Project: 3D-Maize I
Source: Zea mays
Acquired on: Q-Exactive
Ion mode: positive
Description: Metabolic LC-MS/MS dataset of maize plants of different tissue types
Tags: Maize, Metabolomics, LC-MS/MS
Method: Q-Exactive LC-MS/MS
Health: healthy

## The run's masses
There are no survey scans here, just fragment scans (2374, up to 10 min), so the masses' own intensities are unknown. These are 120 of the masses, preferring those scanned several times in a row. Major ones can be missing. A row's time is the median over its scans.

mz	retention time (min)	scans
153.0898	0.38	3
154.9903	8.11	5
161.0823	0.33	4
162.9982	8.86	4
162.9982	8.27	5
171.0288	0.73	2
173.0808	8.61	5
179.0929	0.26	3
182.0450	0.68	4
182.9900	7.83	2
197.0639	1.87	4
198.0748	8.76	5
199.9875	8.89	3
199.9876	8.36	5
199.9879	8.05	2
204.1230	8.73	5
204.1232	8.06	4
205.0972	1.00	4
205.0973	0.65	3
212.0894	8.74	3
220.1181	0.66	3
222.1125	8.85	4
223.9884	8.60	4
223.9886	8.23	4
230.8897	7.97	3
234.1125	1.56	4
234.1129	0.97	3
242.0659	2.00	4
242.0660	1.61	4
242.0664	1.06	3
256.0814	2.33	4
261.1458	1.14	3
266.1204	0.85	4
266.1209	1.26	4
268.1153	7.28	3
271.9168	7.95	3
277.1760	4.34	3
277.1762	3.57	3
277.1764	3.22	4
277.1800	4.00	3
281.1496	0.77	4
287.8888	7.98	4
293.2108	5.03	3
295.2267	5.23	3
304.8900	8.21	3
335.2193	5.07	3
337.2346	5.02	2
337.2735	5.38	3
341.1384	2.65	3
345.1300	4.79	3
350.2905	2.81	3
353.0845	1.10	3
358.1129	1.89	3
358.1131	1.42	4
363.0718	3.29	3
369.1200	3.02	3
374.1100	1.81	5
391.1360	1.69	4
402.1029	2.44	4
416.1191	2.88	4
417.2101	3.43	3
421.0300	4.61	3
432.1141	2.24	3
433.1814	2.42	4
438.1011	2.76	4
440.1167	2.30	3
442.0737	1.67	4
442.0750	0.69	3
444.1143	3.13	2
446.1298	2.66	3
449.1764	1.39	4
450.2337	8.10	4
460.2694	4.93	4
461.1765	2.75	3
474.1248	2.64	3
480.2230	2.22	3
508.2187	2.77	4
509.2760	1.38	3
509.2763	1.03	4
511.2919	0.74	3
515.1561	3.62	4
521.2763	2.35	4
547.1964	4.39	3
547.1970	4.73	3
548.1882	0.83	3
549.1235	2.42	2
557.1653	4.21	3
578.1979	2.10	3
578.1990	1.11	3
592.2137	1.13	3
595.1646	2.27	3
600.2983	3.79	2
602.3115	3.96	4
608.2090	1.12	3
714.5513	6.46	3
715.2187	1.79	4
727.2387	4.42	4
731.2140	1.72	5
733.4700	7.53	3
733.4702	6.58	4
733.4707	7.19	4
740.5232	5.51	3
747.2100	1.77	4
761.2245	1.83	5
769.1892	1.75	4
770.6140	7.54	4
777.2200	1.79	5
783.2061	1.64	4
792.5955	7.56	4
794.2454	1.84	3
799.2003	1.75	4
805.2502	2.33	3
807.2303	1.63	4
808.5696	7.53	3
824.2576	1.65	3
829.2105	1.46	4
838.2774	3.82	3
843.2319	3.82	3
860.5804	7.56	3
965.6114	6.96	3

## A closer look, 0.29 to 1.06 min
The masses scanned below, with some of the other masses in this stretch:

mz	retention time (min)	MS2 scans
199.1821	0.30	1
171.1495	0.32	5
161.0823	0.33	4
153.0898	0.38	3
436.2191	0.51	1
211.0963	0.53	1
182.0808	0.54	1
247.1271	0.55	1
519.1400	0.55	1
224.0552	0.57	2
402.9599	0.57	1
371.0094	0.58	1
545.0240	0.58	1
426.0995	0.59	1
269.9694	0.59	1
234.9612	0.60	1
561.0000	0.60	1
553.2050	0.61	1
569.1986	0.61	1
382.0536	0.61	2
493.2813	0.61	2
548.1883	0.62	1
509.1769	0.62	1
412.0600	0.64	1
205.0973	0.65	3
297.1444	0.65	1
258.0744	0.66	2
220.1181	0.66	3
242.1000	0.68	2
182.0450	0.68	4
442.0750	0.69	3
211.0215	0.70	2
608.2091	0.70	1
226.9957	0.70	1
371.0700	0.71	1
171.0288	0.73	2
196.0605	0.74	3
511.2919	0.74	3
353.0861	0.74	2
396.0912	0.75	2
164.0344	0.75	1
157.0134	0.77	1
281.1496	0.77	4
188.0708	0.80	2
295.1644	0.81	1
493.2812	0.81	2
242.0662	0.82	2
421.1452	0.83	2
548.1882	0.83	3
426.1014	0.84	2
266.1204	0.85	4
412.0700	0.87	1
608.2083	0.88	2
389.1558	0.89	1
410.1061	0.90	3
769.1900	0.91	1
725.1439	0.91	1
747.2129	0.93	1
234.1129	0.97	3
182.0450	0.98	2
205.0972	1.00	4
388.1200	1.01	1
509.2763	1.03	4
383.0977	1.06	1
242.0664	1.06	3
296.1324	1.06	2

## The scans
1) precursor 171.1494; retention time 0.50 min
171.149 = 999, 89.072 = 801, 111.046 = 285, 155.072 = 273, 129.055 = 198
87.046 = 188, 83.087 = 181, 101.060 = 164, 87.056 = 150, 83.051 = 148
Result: Ion formula probably C9H19N2O+.

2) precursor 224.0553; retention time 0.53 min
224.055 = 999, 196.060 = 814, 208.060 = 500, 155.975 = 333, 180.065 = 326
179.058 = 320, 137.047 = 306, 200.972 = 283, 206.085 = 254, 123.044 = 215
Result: Ion formula probably C10H10NO5+.

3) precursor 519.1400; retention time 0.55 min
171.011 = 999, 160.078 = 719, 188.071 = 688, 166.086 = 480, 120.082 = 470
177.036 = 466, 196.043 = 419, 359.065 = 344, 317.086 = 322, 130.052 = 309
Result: Likely formula C19H26N4O11S ([M+H]+, ion C19H27N4O11S+). A better scan would help confirm this. Estimated probability 0.74.
Peak formulas, by exact mass:
196.043 = C9H10NO2S+
188.071 = C11H10NO2+
177.036 = C8H7N3S+•
171.011 = C7H7O3S+
166.086 = C9H12NO2+

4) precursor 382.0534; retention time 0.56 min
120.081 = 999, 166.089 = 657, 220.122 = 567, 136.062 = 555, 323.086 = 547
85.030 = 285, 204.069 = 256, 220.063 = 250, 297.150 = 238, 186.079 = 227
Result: Reads as metal adduct ion. Estimated probability 0.52.

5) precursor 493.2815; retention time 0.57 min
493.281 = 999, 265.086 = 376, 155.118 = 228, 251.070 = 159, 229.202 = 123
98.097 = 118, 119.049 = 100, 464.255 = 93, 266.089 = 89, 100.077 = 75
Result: [M+H]+ of C28H36N4O4; a weak lead is O=C1C2c3cc(ccc3OC2c2ccc(O)cc2)C2CC(O)=NCCCN1CCCCNCCCN2 or something close to it. Estimated probability 0.51. Class: 2-arylbenzofuran flavonoids.
Peak formulas, by exact mass:
493.281 = precursor
464.255 = C27H34N3O4+ (loss of CH3N)
265.086 = C17H13O3+
251.070 = C16H11O3+
229.202 = C11H25N4O+
155.118 = C8H15N2O+
119.049 = C8H7O+
98.097 = C6H12N+
Ranked candidates for C28H36N4O4 [M+H]+:
O=C1C2c3cc(ccc3OC2c2ccc(O)cc2)C2CC(O)=NCCCN1CCCCNCCCN2 35%
O=C1CC2NCCCNCCCCN(CCCN1)C(=O)C=Cc1ccc(O)c(c1)Oc1ccc2cc1 12%
O=C1CC2NCCCNCCCCN(CCCN1)C(=O)C1c3c(cccc32)OC1c1ccc(O)cc1 11%
O=C1CC2NCCCCNCCCN(CCCN1)C(=O)C1c3cc2ccc3OC1c1ccc(O)cc1 6%
other 36%

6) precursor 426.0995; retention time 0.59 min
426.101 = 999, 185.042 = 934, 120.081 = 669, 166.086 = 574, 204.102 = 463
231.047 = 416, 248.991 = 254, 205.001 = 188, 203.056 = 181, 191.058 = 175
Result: Likely formula C16H21NO11 ([M+Na]+, ion C16H21NNaO11+). A better scan would help confirm this. Estimated probability 0.85.
Peak formulas, by exact mass:
426.101 = precursor
231.047 = C7H12NaO7+
204.102 = C12H14NO2+
203.056 = C8H11O6+
191.058 = C10H9NO3+•
185.042 = C6H10NaO5+
166.086 = C9H12NO2+
120.081 = C8H10N+
Ranked candidates for C16H21NO11 [M+Na]+:
COc1ccc2c(c1OC)OC(OC1OC(CO)C(O)C(O)C1O)C(=O)N2O 38%
COc1ccc2c(c1)OC(O)(C1(O)C(O)OC(CO)C(O)C1O)C(=O)N2OC 4%
COc1cc2c(cc1OC)N(O)C(=O)C(OC1OC(CO)C(O)C(O)C1O)O2 (in silico) 3%
COc1c(CO)ccc2c1OC(OC1OC(CO)C(O)C(O)C1O)C(=O)N2O 3%
other 52%

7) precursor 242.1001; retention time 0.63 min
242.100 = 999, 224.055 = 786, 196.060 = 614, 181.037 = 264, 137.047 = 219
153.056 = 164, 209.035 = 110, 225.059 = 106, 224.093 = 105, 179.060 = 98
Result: Ion formula probably C9H17NNaO5+. Much of the strong signal is not assigned to this ion.

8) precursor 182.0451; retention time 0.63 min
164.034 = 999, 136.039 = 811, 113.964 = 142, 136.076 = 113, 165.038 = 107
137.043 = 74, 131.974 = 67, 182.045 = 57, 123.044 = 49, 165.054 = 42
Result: [M+H]+ of C8H7NO4, probably DIBOA, O=C1C(O)Oc2ccccc2N1O. Estimated probability 0.75.
Peak formulas, by exact mass:
182.045 = precursor
164.034 = C8H6NO3+ (loss of H2O)
136.039 = C7H6NO2+ (loss of CH2O2)
123.044 = C7H7O2+ (loss of CHNO2)
Ranked candidates for C8H7NO4 [M+H]+:
DIBOA, O=C1C(O)Oc2ccccc2N1O 75%
O=C1Nc2ccc(O)cc2OC1O 4%
other 21%

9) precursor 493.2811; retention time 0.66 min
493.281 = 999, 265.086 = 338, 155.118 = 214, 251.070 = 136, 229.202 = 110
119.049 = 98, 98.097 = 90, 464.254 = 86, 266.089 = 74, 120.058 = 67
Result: [M+H]+ of C28H36N4O4; a weak lead is O=C1C2c3cc(ccc3OC2c2ccc(O)cc2)C2CC(O)=NCCCN1CCCCNCCCN2 or something close to it. Estimated probability 0.52. Class: 2-arylbenzofuran flavonoids.
Peak formulas, by exact mass:
493.281 = precursor
464.254 = C27H34N3O4+ (loss of CH3N)
265.086 = C17H13O3+
251.070 = C16H11O3+
229.202 = C11H25N4O+
155.118 = C8H15N2O+
120.058 = C8H8O+•
119.049 = C8H7O+
98.097 = C6H12N+
Ranked candidates for C28H36N4O4 [M+H]+:
O=C1C2c3cc(ccc3OC2c2ccc(O)cc2)C2CC(O)=NCCCN1CCCCNCCCN2 35%
O=C1CC2NCCCNCCCCN(CCCN1)C(=O)C=Cc1ccc(O)c(c1)Oc1ccc2cc1 12%
O=C1CC2NCCCNCCCCN(CCCN1)C(=O)C1c3c(cccc32)OC1c1ccc(O)cc1 11%
O=C1CC2NCCCCNCCCN(CCCN1)C(=O)C1c3cc2ccc3OC1c1ccc(O)cc1 6%
other 36%

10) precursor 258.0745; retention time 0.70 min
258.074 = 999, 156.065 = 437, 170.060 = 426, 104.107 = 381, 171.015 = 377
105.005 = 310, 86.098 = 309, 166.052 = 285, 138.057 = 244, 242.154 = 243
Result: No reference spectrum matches. No formula scored well. Fragments with one fitting formula: 104.107 C5H14NO+. Commonly read as 104.107 (choline), though other structures fit.

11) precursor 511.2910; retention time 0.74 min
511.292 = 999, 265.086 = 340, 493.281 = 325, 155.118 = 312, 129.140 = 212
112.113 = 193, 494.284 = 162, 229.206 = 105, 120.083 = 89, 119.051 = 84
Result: Likely formula C28H38N4O5 ([M+H]+, ion C28H39N4O5+). A better scan would help confirm this. Estimated probability 0.90.
Peak formulas, by exact mass:
511.292 = precursor
493.281 = C28H37N4O4+ (loss of H2O)
155.118 = C8H15N2O+
112.113 = C7H14N+

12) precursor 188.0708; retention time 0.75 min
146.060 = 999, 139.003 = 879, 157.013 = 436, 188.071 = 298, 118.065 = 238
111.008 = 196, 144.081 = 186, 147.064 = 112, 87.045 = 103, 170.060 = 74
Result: Ion formula probably C11H10NO2+.

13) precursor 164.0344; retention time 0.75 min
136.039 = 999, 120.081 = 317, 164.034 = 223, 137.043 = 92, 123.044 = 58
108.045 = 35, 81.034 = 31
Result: Appears at about the same time as scan 8, and together they fit one molecule, C8H7NO4, as [M+H]+ there and [M+H-H2O]+ here. That would make the ion C8H6NO3+.
Peak formulas, by exact mass:
164.034 = precursor
136.039 = C7H6NO2+ (loss of CO)
Ranked candidates for C8H5NO3 [M+H]+:
6-hydroxy-1,3-benzoxazole-2-carbaldehyde, O=Cc1nc2ccc(O)cc2o1 12%
5-hydroxy-1,3-benzoxazole-2-carbaldehyde, O=Cc1nc2cc(O)ccc2o1 12%
other 76%

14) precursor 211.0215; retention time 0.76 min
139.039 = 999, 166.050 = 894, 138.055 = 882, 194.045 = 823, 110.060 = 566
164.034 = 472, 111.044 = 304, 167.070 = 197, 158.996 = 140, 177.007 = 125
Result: Ion formula C7H8NaO6+; adduct and structure open. This ion alone may not settle the call. Much of the strong signal is not assigned to this ion.

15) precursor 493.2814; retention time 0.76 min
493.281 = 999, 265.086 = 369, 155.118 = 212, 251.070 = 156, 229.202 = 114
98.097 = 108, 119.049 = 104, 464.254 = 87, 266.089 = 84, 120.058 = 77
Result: [M+H]+ of C28H36N4O4; a weak lead is O=C1C2c3cc(ccc3OC2c2ccc(O)cc2)C2CC(O)=NCCCN1CCCCNCCCN2 or something close to it. Estimated probability 0.51. Class: 2-arylbenzofuran flavonoids.
Peak formulas, by exact mass:
493.281 = precursor
464.254 = C27H34N3O4+ (loss of CH3N)
265.086 = C17H13O3+
251.070 = C16H11O3+
229.202 = C11H25N4O+
155.118 = C8H15N2O+
120.058 = C8H8O+•
119.049 = C8H7O+
98.097 = C6H12N+
Ranked candidates for C28H36N4O4 [M+H]+:
O=C1C2c3cc(ccc3OC2c2ccc(O)cc2)C2CC(O)=NCCCN1CCCCNCCCN2 35%
O=C1CC2NCCCNCCCCN(CCCN1)C(=O)C=Cc1ccc(O)c(c1)Oc1ccc2cc1 12%
O=C1CC2NCCCNCCCCN(CCCN1)C(=O)C1c3c(cccc32)OC1c1ccc(O)cc1 11%
O=C1CC2NCCCCNCCCN(CCCN1)C(=O)C1c3cc2ccc3OC1c1ccc(O)cc1 6%
other 36%

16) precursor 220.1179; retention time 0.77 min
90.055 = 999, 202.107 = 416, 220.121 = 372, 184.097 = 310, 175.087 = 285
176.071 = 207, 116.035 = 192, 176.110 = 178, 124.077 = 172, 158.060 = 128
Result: Tentative: pantothenic acid (C9H17NO5, [M+H]+), CC(C)(CO)C(O)C(=O)NCCC(=O)O, or a close isomer.
Peak formulas, by exact mass:
220.121 = precursor
202.107 = C9H16NO4+ (loss of H2O)
184.097 = C9H14NO3+ (loss of 2 H2O)
116.035 = C4H6NO3+
90.055 = C3H8NO2+

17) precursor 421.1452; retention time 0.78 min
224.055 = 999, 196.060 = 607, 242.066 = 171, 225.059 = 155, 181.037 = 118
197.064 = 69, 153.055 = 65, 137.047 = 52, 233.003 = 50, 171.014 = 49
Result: [M+NH4]+ of C16H21NO11; probably COc1ccc2c(c1OC)OC(OC1OC(CO)C(O)C(O)C1O)C(=O)N2O or a near isomer. Estimated probability 0.72.
Peak formulas, by exact mass:
242.066 = C10H12NO6+
224.055 = C10H10NO5+
196.060 = C9H10NO4+
181.037 = C8H7NO4+•
153.055 = C8H9O3+

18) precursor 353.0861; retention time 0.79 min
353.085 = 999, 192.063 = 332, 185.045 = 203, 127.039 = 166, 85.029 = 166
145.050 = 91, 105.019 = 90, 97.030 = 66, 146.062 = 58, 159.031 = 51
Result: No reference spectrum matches. No formula scored well. Fragments with one fitting formula: 127.039 C6H7O3+, 105.019 C3H5O4+, 85.029 C4H5O2+.

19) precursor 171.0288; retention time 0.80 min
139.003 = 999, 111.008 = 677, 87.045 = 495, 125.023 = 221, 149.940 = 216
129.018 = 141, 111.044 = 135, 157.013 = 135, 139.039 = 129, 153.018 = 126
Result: Likely formula C7H6O5 ([M+H]+, ion C7H7O5+). Estimated probability 0.83.
Peak formulas, by exact mass:
157.013 = C6H5O5+ (loss of CH2)
153.018 = C7H5O4+ (loss of H2O)
129.018 = C5H5O4+ (loss of C2H2O)
125.023 = C6H5O3+ (loss of CH2O2)
111.008 = C5H3O3+ (loss of C2H4O2)
87.045 = C4H7O2+ (loss of C3O3)

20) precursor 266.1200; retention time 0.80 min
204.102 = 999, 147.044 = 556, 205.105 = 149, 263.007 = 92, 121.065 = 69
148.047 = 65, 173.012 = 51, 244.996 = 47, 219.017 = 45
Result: Likely formula C14H20NO2S ([M]+, ion C14H20NO2S+). Estimated probability 0.85.
Peak formulas, by exact mass:
204.102 = C12H14NO2+ (loss of C2H6S)
147.044 = C9H7O2+
121.065 = C8H9O+
Ranked candidates for C14H20NO2S [M]+:
C[S+](C)CCCNC(=O)C=Cc1ccc(O)cc1 (in silico) 24%
other 76%

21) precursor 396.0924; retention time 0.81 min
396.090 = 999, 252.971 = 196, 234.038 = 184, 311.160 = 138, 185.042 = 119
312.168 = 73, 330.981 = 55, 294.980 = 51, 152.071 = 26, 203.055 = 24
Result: Likely formula C15H19NO10 ([M+Na]+, ion C15H19NNaO10+).

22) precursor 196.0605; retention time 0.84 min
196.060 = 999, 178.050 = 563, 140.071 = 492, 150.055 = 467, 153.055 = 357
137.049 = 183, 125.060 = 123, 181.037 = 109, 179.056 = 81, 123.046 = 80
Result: Ion formula C9H10NO4+; adduct and structure open. Estimated probability 1.00.
Peak formulas, by exact mass:
196.060 = precursor
181.037 = C8H7NO4+•
178.050 = C9H8NO3+ (loss of H2O)
153.055 = C8H9O3+ (loss of HNCO)
150.055 = C8H8NO2+ (loss of CH2O2)
140.071 = C7H10NO2+ (loss of C2O2)
125.060 = C7H9O2+ (loss of C2HNO2)

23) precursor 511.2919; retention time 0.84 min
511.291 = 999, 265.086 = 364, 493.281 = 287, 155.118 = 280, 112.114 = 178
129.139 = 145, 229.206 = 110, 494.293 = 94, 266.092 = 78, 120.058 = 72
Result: Ion formula probably C28H39N4O5+. This ion alone may not settle the call. Estimated probability 0.65.
Peak formulas, by exact mass:
511.291 = precursor
493.281 = C28H37N4O4+ (loss of H2O)
265.086 = C17H13O3+
155.118 = C8H15N2O+
129.139 = C7H17N2+

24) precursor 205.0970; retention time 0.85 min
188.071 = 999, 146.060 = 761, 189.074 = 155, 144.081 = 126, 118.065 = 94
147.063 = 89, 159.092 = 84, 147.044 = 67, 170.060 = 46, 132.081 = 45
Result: Level 2: Tryptophan | C11H12N2O2 | [M+H]+ | c1cccc2[nH]cc(CC(N)C(=O)O)c12 Alternative with the same formula: O=C(O)CNCc1c[nH]c2ccccc12.
Peak formulas, by exact mass:
188.071 = C11H10NO2+ (loss of NH3)
170.060 = C11H8NO+ (loss of H2O + NH3)
159.092 = C10H11N2+ (loss of CH2O2)
146.060 = C9H8NO+ (loss of C2H5NO)
144.081 = C10H10N+ (loss of CH3NO2)
132.081 = C9H10N+ (loss of C2H3NO2)
118.065 = C8H8N+ (loss of C3H5NO2)

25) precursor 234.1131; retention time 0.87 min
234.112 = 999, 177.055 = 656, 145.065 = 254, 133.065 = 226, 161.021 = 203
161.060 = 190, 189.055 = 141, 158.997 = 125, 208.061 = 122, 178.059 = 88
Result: Likely formula C13H15NO3 ([M+H]+, ion C13H16NO3+). Estimated probability 0.75.
Peak formulas, by exact mass:
234.112 = precursor
189.055 = C11H9O3+ (loss of C2H7N)
177.055 = C10H9O3+ (loss of C3H7N)
161.060 = C10H9O2+ (loss of C3H7NO)
145.065 = C10H9O+ (loss of C3H7NO2)
133.065 = C9H9O+

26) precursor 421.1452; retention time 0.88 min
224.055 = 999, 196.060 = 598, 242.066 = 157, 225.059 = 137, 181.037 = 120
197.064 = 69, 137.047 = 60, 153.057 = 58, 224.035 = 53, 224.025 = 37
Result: [M+NH4]+ of C16H21NO11; probably COc1ccc2c(c1OC)OC(OC1OC(CO)C(O)C(O)C1O)C(=O)N2O or a near isomer. Estimated probability 0.72. Class: Organooxygen compounds.
Peak formulas, by exact mass:
242.066 = C10H12NO6+
224.055 = C10H10NO5+
196.060 = C9H10NO4+
181.037 = C8H7NO4+•

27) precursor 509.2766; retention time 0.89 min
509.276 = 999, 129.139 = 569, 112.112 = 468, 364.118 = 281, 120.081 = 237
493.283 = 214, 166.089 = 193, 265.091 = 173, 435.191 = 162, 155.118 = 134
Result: Likely formula C28H36N4O5 ([M+H]+, ion C28H37N4O5+). A better scan would help confirm this. Estimated probability 0.90.
Peak formulas, by exact mass:
509.276 = precursor
435.191 = C25H27N2O5+ (loss of C3H10N2)
364.118 = C21H18NO5+
265.091 = C20H11N+•
155.118 = C8H15N2O+
129.139 = C7H17N2+
120.081 = C8H10N+
112.112 = C7H14N+

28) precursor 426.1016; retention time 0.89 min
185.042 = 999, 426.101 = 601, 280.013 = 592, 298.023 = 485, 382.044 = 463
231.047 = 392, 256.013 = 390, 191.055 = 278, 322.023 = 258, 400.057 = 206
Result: Ion formula probably C16H21NNaO11+. A better scan would help confirm this.

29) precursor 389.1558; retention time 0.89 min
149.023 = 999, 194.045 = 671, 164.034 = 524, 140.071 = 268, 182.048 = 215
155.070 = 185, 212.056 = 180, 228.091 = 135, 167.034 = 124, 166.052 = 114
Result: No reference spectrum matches. Candidate ion formulas, none certain: C16H25N2O9+, score 0.52. If C16H25N2O9+: fragment formulas: 212.056 C9H10NO5+, 194.045 C9H8NO4+, 167.034 C8H7O4+, 164.034 C8H6NO3+, 155.070 C8H11O3+, 149.023 C8H5O3+, 140.071 C7H10NO2+.

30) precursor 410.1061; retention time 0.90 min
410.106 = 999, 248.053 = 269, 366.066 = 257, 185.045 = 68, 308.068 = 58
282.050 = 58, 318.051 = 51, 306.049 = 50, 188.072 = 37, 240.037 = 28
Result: Ion formula probably C16H21NNaO10+. A better scan would help confirm this.

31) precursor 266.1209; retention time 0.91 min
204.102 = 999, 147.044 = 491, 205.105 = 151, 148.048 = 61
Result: Likely formula C14H20NO2S ([M]+, ion C14H20NO2S+). Estimated probability 0.87.
Peak formulas, by exact mass:
204.102 = C12H14NO2+ (loss of C2H6S)
147.044 = C9H7O2+
Ranked candidates for C14H20NO2S [M]+:
C[S+](C)CCCNC(=O)C=Cc1ccc(O)cc1 (in silico) 24%
other 76%

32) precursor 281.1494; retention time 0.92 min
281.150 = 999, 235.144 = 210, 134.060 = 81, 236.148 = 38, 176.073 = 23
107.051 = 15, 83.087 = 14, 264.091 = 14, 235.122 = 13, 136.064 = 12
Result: Ion formula probably C14H21N2O4+. A better scan would help confirm this. Estimated probability 0.79.
Peak formulas, by exact mass:
281.150 = precursor
235.144 = C13H19N2O2+ (loss of CH2O2)
134.060 = C8H8NO+

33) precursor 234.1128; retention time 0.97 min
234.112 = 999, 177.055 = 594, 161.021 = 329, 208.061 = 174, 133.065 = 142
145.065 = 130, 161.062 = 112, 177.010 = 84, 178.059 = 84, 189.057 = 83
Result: Ion formula probably C13H16NO3+.

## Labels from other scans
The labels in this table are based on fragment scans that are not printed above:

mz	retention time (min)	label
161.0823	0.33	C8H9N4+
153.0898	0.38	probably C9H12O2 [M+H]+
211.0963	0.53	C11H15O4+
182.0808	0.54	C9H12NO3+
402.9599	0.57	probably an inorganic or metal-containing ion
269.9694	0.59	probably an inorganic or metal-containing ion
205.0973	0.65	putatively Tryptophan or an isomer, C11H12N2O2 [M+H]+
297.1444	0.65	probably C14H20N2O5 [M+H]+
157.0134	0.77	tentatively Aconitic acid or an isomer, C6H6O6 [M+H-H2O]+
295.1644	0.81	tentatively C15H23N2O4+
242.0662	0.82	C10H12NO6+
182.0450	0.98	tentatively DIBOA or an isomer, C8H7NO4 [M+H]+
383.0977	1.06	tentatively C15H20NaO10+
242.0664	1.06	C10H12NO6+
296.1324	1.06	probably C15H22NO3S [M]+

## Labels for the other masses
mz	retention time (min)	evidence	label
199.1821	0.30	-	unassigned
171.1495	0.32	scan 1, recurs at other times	tentatively C9H19N2O+ (perhaps background, or a peak's tail)
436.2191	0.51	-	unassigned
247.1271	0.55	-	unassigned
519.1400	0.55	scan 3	probably C19H26N4O11S [M+H]+
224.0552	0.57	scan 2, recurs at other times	tentatively C10H10NO5+ (perhaps background, or a peak's tail)
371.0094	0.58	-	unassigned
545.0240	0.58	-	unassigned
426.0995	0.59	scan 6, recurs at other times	probably C16H21NO11 [M+Na]+ (perhaps background, or a peak's tail)
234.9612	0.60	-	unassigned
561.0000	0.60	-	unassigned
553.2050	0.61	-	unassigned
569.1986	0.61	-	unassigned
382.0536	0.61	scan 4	probably a metal adduct ion
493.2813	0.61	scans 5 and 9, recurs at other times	tentatively O=C1C2c3cc(ccc3OC2c2ccc(O)cc2)C2CC(O)=NCCCN1CCCCNCCCN2 or an isomer, C28H36N4O4 [M+H]+ (perhaps background, or a peak's tail)
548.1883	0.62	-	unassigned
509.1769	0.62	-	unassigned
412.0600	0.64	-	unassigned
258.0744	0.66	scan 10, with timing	probably [M+K]+ of the molecule that gives 220.1181 (tentatively pantothenic acid or an isomer)
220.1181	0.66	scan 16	tentatively pantothenic acid or an isomer, C9H17NO5 [M+H]+
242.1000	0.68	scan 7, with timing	probably [M+Na]+ of the molecule that gives 220.1181 (tentatively pantothenic acid or an isomer)
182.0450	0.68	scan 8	likely DIBOA, C8H7NO4 [M+H]+
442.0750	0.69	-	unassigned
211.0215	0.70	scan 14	probably C7H8NaO6+ (the spectrum may be mixed)
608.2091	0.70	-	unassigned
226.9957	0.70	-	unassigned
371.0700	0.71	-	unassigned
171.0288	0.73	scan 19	probably C7H6O5 [M+H]+
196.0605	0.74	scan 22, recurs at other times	C9H10NO4+ (perhaps background, or a peak's tail)
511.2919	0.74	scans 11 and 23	probably C28H38N4O5 [M+H]+
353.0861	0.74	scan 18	unassigned
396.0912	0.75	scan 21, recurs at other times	probably C15H19NO10 [M+Na]+ (perhaps background, or a peak's tail)
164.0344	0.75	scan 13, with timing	probably [M+H-H2O]+ of the molecule that gives 182.0450 (likely DIBOA)
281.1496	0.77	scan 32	tentatively C14H21N2O4+
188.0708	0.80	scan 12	tentatively C11H10NO2+
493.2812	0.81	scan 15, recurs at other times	tentatively O=C1C2c3cc(ccc3OC2c2ccc(O)cc2)C2CC(O)=NCCCN1CCCCNCCCN2 or an isomer, C28H36N4O4 [M+H]+ (perhaps background, or a peak's tail)
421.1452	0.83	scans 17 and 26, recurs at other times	likely COc1ccc2c(c1OC)OC(OC1OC(CO)C(O)C(O)C1O)C(=O)N2O or an isomer, C16H21NO11 [M+NH4]+ (perhaps background, or a peak's tail)
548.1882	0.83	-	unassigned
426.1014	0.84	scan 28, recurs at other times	tentatively C16H21NNaO11+ (perhaps background, or a peak's tail)
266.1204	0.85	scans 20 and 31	probably C14H20NO2S [M]+
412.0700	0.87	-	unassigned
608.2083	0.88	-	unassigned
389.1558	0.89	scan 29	unassigned
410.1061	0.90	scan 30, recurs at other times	tentatively C16H21NNaO10+ (perhaps background, or a peak's tail)
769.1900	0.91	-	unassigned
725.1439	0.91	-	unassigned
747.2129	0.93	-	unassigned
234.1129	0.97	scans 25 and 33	probably C13H15NO3 [M+H]+
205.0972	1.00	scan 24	putatively Tryptophan or an isomer, C11H12N2O2 [M+H]+
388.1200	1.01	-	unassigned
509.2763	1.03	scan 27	probably C28H36N4O5 [M+H]+

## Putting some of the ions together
- At 0.66 min, 3 masses probably come from one molecule, tentatively pantothenic acid or an isomer (C9H17NO5): 220.1181 [M+H]+, 242.1000 [M+Na]+ and 258.0744 [M+K]+.
- At 0.68 min, 2 masses probably come from one molecule, likely DIBOA (C8H7NO4): 182.0450 [M+H]+ and 164.0344 [M+H-H2O]+.